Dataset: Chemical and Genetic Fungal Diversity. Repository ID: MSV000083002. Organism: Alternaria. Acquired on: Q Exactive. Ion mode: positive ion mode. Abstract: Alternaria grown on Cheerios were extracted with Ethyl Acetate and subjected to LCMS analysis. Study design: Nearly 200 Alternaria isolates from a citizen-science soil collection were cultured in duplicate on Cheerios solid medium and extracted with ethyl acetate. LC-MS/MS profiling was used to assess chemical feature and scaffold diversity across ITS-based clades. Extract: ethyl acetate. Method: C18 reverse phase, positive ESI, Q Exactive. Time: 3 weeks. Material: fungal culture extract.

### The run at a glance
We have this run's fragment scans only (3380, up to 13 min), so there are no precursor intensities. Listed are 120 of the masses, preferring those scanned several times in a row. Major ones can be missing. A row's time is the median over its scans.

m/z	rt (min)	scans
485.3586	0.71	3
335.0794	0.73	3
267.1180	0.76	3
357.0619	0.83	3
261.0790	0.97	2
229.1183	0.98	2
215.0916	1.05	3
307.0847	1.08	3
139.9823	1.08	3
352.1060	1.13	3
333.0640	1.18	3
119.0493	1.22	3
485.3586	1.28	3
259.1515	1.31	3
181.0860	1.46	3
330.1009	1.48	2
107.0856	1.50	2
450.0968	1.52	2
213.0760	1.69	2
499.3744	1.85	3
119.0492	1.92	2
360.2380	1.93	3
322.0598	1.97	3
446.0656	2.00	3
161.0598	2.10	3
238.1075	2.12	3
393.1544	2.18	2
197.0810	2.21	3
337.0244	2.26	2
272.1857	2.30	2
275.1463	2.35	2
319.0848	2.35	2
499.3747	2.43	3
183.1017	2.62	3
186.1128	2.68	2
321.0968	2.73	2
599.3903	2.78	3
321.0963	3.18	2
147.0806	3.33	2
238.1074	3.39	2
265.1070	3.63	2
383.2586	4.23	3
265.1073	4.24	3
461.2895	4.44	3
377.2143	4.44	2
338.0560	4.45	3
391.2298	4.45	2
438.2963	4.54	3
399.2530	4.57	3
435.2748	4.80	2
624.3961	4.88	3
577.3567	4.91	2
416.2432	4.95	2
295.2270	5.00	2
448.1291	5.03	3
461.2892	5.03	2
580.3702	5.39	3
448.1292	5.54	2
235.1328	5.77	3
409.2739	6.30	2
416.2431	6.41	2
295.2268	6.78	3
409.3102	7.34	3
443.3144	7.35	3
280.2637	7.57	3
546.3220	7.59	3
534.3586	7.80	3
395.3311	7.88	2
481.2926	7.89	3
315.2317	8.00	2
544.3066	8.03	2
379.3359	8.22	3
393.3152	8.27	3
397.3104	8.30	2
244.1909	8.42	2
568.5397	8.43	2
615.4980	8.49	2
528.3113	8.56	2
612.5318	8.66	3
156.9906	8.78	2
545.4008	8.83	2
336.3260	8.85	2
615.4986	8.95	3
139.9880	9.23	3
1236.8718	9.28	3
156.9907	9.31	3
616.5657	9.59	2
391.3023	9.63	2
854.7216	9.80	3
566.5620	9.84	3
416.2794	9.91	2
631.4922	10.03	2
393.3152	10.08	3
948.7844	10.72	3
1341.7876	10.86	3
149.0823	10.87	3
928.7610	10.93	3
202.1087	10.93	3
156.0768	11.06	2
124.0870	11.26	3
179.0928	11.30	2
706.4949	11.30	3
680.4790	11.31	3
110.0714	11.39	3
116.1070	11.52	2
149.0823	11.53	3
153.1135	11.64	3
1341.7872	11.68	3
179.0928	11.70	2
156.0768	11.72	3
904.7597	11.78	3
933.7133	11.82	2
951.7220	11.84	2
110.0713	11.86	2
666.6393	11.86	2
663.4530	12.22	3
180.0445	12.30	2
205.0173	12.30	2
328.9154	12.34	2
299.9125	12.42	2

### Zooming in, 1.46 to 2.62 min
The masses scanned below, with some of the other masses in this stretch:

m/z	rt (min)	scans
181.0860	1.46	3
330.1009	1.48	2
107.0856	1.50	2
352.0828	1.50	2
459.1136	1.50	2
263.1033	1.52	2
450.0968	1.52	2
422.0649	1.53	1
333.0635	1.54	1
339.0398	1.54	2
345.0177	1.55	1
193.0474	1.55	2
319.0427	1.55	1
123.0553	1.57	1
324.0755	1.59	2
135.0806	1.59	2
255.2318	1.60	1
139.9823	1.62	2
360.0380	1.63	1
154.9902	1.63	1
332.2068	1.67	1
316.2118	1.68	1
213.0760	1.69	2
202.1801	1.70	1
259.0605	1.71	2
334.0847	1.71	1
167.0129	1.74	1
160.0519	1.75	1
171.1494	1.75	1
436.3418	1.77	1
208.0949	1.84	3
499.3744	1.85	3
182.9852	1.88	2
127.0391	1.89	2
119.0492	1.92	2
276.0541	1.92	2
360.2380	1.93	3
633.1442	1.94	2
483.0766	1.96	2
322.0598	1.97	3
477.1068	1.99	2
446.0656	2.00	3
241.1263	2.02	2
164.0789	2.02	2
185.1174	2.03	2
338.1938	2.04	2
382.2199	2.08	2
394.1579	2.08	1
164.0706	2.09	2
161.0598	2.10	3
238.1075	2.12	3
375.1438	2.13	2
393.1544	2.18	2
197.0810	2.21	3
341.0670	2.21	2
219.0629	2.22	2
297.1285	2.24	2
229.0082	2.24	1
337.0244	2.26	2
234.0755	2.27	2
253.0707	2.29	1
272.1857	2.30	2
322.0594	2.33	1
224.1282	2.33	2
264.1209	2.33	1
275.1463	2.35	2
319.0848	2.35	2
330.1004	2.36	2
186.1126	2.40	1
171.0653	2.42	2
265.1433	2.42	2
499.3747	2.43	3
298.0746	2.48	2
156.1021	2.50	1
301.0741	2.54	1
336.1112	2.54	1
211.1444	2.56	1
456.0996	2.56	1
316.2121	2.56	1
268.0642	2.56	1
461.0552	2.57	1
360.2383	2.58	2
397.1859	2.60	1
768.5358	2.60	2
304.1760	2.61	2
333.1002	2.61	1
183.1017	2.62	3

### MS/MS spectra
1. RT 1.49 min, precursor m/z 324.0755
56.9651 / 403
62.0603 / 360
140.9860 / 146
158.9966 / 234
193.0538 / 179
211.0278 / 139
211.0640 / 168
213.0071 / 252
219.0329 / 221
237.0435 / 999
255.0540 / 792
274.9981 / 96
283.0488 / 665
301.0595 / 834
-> Reads as metal adduct ion.

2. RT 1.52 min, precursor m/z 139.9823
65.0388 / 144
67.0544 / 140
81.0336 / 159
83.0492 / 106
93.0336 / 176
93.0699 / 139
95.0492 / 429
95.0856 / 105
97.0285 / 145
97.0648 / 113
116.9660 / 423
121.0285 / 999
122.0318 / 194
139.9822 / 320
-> No confident formula. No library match.

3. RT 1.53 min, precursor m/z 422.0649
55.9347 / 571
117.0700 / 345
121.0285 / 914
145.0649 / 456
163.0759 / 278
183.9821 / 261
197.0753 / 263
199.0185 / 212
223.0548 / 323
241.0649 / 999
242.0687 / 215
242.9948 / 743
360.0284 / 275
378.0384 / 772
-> Candidate ion formulas, none certain: C17H16N3O8S+, score 0.58. The first would be C17H15N3O8S as [M+H]+. If C17H16N3O8S+: peaks explained: 378.0384 C15H12N3O7S+, 360.0284 C15H10N3O6S+, 163.0759 C10H11O2+, 145.0649 C10H9O+, 121.0285 C7H5O2+, 117.0700 C9H9+. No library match.

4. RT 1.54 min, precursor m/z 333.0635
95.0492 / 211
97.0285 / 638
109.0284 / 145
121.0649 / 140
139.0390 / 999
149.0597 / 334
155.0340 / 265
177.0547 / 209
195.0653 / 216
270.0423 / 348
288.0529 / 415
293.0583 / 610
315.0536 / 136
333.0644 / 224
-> Probably not a sample metabolite as such: calcium adduct ion, CaC15H17O6+.

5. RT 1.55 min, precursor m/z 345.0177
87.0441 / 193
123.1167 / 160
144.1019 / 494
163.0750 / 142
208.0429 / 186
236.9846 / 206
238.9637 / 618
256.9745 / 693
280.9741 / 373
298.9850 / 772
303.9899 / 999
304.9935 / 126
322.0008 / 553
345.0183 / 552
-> Reads as inorganic or metal-containing ion.

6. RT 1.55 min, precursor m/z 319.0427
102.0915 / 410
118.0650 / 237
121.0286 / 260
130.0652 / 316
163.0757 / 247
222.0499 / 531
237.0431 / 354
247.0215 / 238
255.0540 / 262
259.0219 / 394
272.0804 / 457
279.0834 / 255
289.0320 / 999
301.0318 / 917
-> C13H12NaO8+; most likely C13H12O8 as [M+Na]+. No structure assigned.
Assigned peaks:
  m/z 121.0286 C7H5O2+
  m/z 163.0757 C10H11O2+
  m/z 247.0215 C10H8NaO6+
  m/z 259.0219 C11H8NaO6+
  m/z 289.0320 C12H10NaO7+
  m/z 301.0318 C13H10NaO7+

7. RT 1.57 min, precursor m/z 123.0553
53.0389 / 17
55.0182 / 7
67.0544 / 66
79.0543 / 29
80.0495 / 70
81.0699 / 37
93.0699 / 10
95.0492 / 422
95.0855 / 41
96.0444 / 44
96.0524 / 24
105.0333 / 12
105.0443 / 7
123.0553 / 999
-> Composition C6H7N2O+; not identified further.

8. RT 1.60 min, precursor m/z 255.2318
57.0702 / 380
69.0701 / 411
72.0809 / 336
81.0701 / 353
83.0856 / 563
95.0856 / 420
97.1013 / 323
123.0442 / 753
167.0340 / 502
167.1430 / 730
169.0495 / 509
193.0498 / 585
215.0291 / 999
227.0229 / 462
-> C16H31O2+; most likely C16H30O2 as [M+H]+. No structure assigned.

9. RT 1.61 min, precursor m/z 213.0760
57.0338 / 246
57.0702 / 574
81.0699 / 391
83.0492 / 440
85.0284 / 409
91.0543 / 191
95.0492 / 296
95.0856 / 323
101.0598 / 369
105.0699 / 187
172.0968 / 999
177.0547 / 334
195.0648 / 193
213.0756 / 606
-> Composition C10H13O5+; not identified further.
Assigned peaks:
  m/z 57.0338 C3H5O+
  m/z 57.0702 C4H9+
  m/z 81.0699 C6H9+
  m/z 83.0492 C5H7O+
  m/z 85.0284 C4H5O2+
  m/z 91.0543 C7H7+
  m/z 95.0492 C6H7O+
  m/z 95.0856 C7H11+
  m/z 101.0598 C5H9O2+
  m/z 105.0699 C8H9+
  m/z 177.0547 C10H9O3+
  m/z 195.0648 C10H11O4+
  m/z 213.0756 C10H13O5+ (precursor)

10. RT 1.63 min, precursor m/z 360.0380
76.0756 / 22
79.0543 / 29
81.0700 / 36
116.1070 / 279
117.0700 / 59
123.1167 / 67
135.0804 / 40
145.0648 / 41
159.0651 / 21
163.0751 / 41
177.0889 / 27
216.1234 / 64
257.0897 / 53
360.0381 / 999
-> Small ions: 159.0651 C7H11O4+, 135.0804 C9H11O+, 123.1167 C9H15+, 117.0700 C9H9+, 116.1070 C6H14NO+, 81.0700 C6H9+, 79.0543 C6H7+, 76.0756 C3H10NO+. Candidate ion formulas, none certain: C12H17ClNNaO6P+, score 0.13. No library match.

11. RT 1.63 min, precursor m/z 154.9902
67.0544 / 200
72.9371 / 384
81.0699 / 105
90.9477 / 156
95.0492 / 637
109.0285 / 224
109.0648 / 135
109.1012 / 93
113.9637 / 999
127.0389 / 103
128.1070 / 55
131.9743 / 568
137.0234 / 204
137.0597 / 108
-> Probably not a sample metabolite as such: iron adduct ion, FeC4H7N2O+. This scan alone may not settle the call.

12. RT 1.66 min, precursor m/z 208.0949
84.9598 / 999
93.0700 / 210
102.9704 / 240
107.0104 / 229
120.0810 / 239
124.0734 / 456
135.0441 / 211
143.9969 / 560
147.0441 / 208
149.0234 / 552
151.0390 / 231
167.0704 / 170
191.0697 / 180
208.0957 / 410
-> Composition C9H15NNaO3+; not identified further. This ion alone may not settle the call.

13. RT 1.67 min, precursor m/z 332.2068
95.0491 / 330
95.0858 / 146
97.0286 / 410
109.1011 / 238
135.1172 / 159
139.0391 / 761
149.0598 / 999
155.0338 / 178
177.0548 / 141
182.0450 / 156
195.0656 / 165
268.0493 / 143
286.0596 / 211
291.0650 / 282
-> C16H30NO6+; most likely C16H26O6 as [M+NH4]+. No structure assigned.
Assigned peaks:
  m/z 95.0491 C6H7O+
  m/z 95.0858 C7H11+
  m/z 97.0286 C5H5O2+
  m/z 109.1011 C8H13+
  m/z 135.1172 C10H15+
  m/z 139.0391 C7H7O3+
  m/z 149.0598 C9H9O2+
  m/z 155.0338 C7H7O4+
  m/z 177.0548 C10H9O3+
  m/z 182.0450 C8H8NO4+

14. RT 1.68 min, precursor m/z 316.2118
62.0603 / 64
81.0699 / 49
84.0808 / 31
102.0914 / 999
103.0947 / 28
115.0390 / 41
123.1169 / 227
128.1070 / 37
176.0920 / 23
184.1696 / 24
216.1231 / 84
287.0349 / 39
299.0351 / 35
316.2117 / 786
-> C16H30NO5+; most likely C16H29NO5 as [M+H]+. No structure assigned. Likely class: Fatty Acyls.
Assigned peaks:
  m/z 62.0603 C2H8NO+
  m/z 81.0699 C6H9+
  m/z 102.0914 C5H12NO+
  m/z 115.0390 C5H7O3+
  m/z 123.1169 C9H15+
  m/z 216.1231 C10H18NO4+
  m/z 316.2117 C16H30NO5+ (precursor)
Chance of each structure for C16H29NO5 [M+H]+:
  COC(=O)CCC(=O)OCCN1C(C)(C)CC(O)CC1(C)C, p=0.11
  CC1(C)CC(OC(=O)CCCC(=O)O)CC(C)(C)N1CCO (in silico), p=0.03
  COC(=O)CCC(=O)OC1CC(C)(C)N(CCO)C(C)(C)C1 (in silico), p=0.03
  something else, p=0.83

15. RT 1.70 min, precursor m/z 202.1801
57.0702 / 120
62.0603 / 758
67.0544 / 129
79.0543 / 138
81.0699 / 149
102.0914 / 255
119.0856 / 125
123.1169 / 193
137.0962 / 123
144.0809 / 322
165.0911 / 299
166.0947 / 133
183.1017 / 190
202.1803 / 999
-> C11H24NO2+; most likely C11H23NO2 as [M+H]+. No structure assigned. This scan alone may not settle the call.
Assigned peaks:
  m/z 57.0702 C4H9+
  m/z 62.0603 C2H8NO+
  m/z 67.0544 C5H7+
  m/z 79.0543 C6H7+
  m/z 81.0699 C6H9+
  m/z 102.0914 C5H12NO+
  m/z 123.1169 C9H15+
  m/z 202.1803 C11H24NO2+ (precursor)
Chance of each structure for C11H23NO2 [M+H]+:
  4-Hydroxy-1-(2-hydroxyethyl)-2,2,6,6-tetramethylpiperidine, CC1(C)CC(O)CC(C)(C)N1CCO, p=0.25
  N-(2-hydroxyethyl)nonanamide, CCCCCCCCC(=O)NCCO, p=0.25
  N-(2-hydroxyethyl)-7-methyloctanamide, CC(C)CCCCCC(=O)NCCO, p=0.07
  something else, p=0.43

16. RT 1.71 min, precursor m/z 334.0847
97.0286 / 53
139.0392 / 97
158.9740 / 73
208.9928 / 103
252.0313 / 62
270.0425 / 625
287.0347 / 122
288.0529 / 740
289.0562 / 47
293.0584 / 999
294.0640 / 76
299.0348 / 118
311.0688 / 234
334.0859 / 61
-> Small ions: 139.0392 C7H7O3+, 97.0286 C5H5O2+. No confident formula. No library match.

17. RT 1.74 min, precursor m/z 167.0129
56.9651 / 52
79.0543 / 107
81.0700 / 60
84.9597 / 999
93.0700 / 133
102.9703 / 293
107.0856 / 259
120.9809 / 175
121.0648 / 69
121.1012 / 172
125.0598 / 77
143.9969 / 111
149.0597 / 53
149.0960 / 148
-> Probably not a sample metabolite as such: calcium adduct ion, CaC5H7N2O2+. This scan alone may not settle the call.

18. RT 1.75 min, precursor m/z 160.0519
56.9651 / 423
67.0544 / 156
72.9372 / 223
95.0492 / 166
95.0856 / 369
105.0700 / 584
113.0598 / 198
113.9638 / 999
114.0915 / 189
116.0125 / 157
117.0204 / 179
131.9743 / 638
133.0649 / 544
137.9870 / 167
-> Small ions: 95.0856 C7H11+, 95.0492 C6H7O+, 67.0544 C5H7+. No confident formula. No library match.

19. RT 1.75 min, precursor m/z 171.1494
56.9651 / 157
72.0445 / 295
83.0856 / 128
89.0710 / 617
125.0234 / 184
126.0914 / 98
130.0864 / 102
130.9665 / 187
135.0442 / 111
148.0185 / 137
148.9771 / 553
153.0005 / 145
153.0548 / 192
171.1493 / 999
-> Tentatively 3-Cyclohexyl-1,1-dimethylurea, CN(C)C(=O)NC1CCCCC1 or a related isomer (C9H18N2O, [M+H]+).

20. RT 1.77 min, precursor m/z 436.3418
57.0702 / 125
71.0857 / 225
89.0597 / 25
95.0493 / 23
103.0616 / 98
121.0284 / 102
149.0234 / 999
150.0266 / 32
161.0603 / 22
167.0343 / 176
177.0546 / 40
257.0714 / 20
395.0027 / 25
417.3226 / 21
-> C26H46NO4+; most likely C26H42O4 as [M+NH4]+. No structure assigned. Likely class: Benzene and substituted derivatives.
Assigned peaks:
  m/z 57.0702 C4H9+
  m/z 71.0857 C5H11+
  m/z 121.0284 C7H5O2+
  m/z 149.0234 C8H5O3+
  m/z 167.0343 C8H7O4+
  m/z 177.0546 C10H9O3+
Chance of each structure for C26H42O4 [M+NH4]+:
  Dinonyl phthalate, CCCCCCCCCOC(=O)c1ccccc1C(=O)OCCCCCCCCC, p=0.11
  Octyl decyl phthalate, CCCCCCCCCCOC(=O)c1ccccc1C(=O)OCCCCCCCC, p=0.05
  1-O-heptyl 2-O-undecyl benzene-1,2-dicarboxylate, CCCCCCCCCCCOC(=O)c1ccccc1C(=O)OCCCCCCC, p=0.04
  bis(2-ethylheptyl) benzene-1,2-dicarboxylate, CCCCCC(CC)COC(=O)c1ccccc1C(=O)OCC(CC)CCCCC, p=0.03
  something else, p=0.77

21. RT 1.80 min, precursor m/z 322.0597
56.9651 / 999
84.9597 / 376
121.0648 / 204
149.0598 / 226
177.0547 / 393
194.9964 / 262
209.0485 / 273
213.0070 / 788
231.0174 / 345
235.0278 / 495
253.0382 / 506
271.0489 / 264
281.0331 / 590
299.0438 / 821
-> Probably not a sample metabolite as such: calcium adduct ion, CaC13H16NO6+.

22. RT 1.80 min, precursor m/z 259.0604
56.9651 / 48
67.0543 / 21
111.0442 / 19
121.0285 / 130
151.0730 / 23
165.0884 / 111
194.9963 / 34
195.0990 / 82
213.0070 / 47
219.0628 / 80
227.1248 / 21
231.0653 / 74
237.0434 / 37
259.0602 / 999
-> Composition C14H11O5+; not identified further. This scan alone may not settle the call.

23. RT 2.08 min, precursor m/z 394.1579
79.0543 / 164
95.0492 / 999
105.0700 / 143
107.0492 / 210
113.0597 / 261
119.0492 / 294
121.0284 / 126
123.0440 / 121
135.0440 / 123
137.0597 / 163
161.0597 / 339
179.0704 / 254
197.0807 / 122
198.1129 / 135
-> Best ion formula, uncertain: C20H25O8+. The selected precursor is its M+1 isotope peak.

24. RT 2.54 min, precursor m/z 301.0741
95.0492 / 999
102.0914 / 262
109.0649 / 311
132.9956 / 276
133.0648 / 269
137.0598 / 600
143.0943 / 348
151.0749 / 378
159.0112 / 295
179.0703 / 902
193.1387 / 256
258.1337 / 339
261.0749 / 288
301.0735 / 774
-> Small ions: 137.0598 C8H9O2+, 109.0649 C7H9O+, 95.0492 C6H7O+. No confident formula. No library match.

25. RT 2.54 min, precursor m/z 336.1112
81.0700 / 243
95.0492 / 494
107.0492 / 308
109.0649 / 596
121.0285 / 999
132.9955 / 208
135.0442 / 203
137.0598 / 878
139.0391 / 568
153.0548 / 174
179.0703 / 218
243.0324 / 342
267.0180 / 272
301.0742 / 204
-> Probably not a sample metabolite as such: calcium adduct ion, CaC15H22NO5+.

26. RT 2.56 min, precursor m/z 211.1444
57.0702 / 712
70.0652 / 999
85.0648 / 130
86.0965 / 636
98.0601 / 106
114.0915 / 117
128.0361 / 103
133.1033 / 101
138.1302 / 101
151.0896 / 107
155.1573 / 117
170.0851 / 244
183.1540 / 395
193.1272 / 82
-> Small ions: 114.0915 C6H12NO+, 98.0601 C5H8NO+, 86.0965 C5H12N+, 85.0648 C5H9O+, 70.0652 C4H8N+, 57.0702 C4H9+. Possible markers: 86.0965 (leucine or isoleucine immonium), 70.0652 (proline immonium). Candidate ion formulas, none certain: C11H19N2O2+, score 0.24. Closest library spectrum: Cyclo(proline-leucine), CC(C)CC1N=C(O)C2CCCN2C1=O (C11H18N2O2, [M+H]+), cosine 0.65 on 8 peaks; too weak to name it.

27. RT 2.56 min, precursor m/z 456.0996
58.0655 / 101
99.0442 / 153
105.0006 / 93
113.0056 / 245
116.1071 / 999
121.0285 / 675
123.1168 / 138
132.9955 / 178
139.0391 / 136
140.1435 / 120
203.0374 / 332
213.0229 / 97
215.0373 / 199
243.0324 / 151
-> Small ions: 140.1435 C9H18N+, 139.0391 C7H7O3+, 123.1168 C9H15+, 116.1071 C6H14NO+, 99.0442 C5H7O2+, 58.0655 C3H8N+. No confident formula. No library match.

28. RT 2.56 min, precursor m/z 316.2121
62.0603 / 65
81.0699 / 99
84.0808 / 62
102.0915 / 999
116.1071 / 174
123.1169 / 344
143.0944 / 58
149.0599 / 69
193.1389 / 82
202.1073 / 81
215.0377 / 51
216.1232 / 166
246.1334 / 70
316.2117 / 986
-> Tentatively COC(=O)CCC(=O)OCCN1C(C)(C)CC(O)CC1(C)C or a related isomer (C16H29NO5, [M+H]+).
Assigned peaks:
  m/z 62.0603 C2H8NO+
  m/z 81.0699 C6H9+
  m/z 84.0808 C5H10N+
  m/z 102.0915 C5H12NO+
  m/z 116.1071 C6H14NO+
  m/z 123.1169 C9H15+
  m/z 149.0599 C9H9O2+
  m/z 202.1073 C9H16NO4+
  m/z 216.1232 C10H18NO4+
  m/z 246.1334 C11H20NO5+
  m/z 316.2117 C16H30NO5+ (precursor)
Chance of each structure for C16H29NO5 [M+H]+:
  COC(=O)CCC(=O)OCCN1C(C)(C)CC(O)CC1(C)C, p=0.20
  C=C(CC(=O)OC)OOCCN1C(C)(C)CC(O)CC1(C)C, p=0.06
  COC(=O)CCC(=O)OCCN1C(C)(C)CCC(O)C1(C)C, p=0.05
  COC(=O)CCC(=O)OC1CC(C)(C)N(CCO)C(C)(C)C1 (in silico), p=0.03
  something else, p=0.66

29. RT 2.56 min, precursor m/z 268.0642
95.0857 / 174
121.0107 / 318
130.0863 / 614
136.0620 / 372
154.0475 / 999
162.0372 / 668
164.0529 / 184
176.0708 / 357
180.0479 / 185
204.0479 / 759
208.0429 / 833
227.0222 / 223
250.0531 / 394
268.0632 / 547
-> Composition C12H14NO4S+; not identified further.
Assigned peaks:
  m/z 95.0857 C7H11+
  m/z 121.0107 C7H5S+
  m/z 162.0372 C9H8NS+
  m/z 164.0529 C9H10NS+
  m/z 176.0708 C10H10NO2+
  m/z 180.0479 C9H10NOS+
  m/z 204.0479 C11H10NOS+
  m/z 208.0429 C10H10NO2S+
  m/z 250.0531 C12H12NO3S+
  m/z 268.0632 C12H14NO4S+ (precursor)

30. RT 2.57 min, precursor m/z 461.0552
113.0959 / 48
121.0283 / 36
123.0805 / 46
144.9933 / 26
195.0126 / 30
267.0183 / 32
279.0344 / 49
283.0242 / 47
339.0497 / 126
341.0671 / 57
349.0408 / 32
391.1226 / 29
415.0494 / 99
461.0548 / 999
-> Losses from the precursor: CH2O2 to 415.0494. Small ions: 123.0805 C8H11O+, 113.0959 C7H13O+. No confident formula. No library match.

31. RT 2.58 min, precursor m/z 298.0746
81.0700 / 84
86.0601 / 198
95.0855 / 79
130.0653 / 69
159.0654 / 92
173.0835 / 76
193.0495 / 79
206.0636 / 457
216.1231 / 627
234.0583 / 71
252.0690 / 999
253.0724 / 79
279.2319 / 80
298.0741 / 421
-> Best ion formula, uncertain: C13H16NO5S+.
Assigned peaks:
  m/z 81.0700 C6H9+
  m/z 86.0601 C4H8NO+
  m/z 95.0855 C7H11+
  m/z 130.0653 C9H8N+
  m/z 159.0654 C7H11O4+
  m/z 193.0495 C10H9O4+
  m/z 206.0636 C11H12NOS+
  m/z 234.0583 C12H12NO2S+
  m/z 252.0690 C12H14NO3S+
  m/z 298.0741 C13H16NO5S+ (precursor)

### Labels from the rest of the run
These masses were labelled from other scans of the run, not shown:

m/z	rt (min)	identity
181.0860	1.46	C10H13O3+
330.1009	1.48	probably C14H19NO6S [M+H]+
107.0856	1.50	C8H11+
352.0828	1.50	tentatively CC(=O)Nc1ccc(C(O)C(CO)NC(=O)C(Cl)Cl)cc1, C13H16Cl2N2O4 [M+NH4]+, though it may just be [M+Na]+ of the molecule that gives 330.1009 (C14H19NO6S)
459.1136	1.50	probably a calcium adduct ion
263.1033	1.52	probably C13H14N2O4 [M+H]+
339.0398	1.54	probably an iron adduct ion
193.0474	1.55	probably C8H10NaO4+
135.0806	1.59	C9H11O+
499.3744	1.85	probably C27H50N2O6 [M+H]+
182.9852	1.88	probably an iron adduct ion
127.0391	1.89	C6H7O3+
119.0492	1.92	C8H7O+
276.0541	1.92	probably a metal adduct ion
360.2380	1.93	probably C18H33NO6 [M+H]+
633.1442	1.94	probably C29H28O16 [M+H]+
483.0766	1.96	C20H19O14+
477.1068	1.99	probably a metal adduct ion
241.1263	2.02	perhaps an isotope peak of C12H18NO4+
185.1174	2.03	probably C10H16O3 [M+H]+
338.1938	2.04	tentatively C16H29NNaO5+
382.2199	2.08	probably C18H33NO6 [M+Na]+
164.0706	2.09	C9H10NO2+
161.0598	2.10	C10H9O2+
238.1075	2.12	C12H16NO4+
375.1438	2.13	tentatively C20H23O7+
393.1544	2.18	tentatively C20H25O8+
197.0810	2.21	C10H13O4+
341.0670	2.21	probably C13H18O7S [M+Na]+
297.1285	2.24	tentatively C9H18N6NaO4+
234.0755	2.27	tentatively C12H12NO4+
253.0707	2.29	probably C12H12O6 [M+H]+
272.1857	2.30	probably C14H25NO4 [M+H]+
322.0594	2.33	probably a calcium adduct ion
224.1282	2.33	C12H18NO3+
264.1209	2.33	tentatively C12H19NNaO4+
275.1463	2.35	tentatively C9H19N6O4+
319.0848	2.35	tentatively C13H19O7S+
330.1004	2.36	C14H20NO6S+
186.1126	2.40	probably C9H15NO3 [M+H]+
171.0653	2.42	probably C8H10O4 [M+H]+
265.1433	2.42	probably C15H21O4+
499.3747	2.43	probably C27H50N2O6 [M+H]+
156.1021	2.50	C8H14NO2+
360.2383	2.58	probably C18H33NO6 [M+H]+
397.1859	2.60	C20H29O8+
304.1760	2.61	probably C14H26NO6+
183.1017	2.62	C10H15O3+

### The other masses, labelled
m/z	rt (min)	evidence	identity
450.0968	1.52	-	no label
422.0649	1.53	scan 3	no label
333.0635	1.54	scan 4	probably a calcium adduct ion
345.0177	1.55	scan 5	probably an inorganic or metal-containing ion
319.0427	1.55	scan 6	probably C13H12O8 [M+Na]+
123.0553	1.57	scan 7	probably C6H7N2O+
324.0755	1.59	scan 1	probably a metal adduct ion
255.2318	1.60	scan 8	probably C16H30O2 [M+H]+
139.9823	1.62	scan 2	no label
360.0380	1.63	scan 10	no label
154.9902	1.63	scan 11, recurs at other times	probably an iron adduct ion (perhaps background, or a peak's tail)
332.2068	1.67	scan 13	probably C16H26O6 [M+NH4]+
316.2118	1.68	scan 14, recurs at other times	probably C16H29NO5 [M+H]+ (perhaps background, or a peak's tail)
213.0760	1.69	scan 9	C10H13O5+
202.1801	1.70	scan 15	probably C11H23NO2 [M+H]+
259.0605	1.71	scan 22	probably C14H11O5+
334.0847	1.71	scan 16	no label
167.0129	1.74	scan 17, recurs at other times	probably a calcium adduct ion (perhaps background, or a peak's tail)
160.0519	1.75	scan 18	no label
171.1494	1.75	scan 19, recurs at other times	tentatively 3-Cyclohexyl-1,1-dimethylurea or an isomer, C9H18N2O [M+H]+ (perhaps background, or a peak's tail)
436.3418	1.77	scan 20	probably C26H42O4 [M+NH4]+
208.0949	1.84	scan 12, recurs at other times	probably C9H15NNaO3+ (perhaps background, or a peak's tail)
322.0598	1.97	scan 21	probably a calcium adduct ion
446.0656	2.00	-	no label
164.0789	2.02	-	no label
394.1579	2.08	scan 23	perhaps an isotope peak of C20H25O8+
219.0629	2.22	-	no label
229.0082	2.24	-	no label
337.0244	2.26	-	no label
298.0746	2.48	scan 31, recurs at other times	tentatively C13H16NO5S+ (perhaps background, or a peak's tail)
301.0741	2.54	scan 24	no label
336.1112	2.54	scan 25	probably a calcium adduct ion
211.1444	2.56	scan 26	no label
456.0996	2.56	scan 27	no label
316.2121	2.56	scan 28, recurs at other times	tentatively COC(=O)CCC(=O)OCCN1C(C)(C)CC(O)CC1(C)C or an isomer, C16H29NO5 [M+H]+, usually a lab contaminant (perhaps background, or a peak's tail)
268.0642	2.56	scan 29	C12H14NO4S+
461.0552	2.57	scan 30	no label
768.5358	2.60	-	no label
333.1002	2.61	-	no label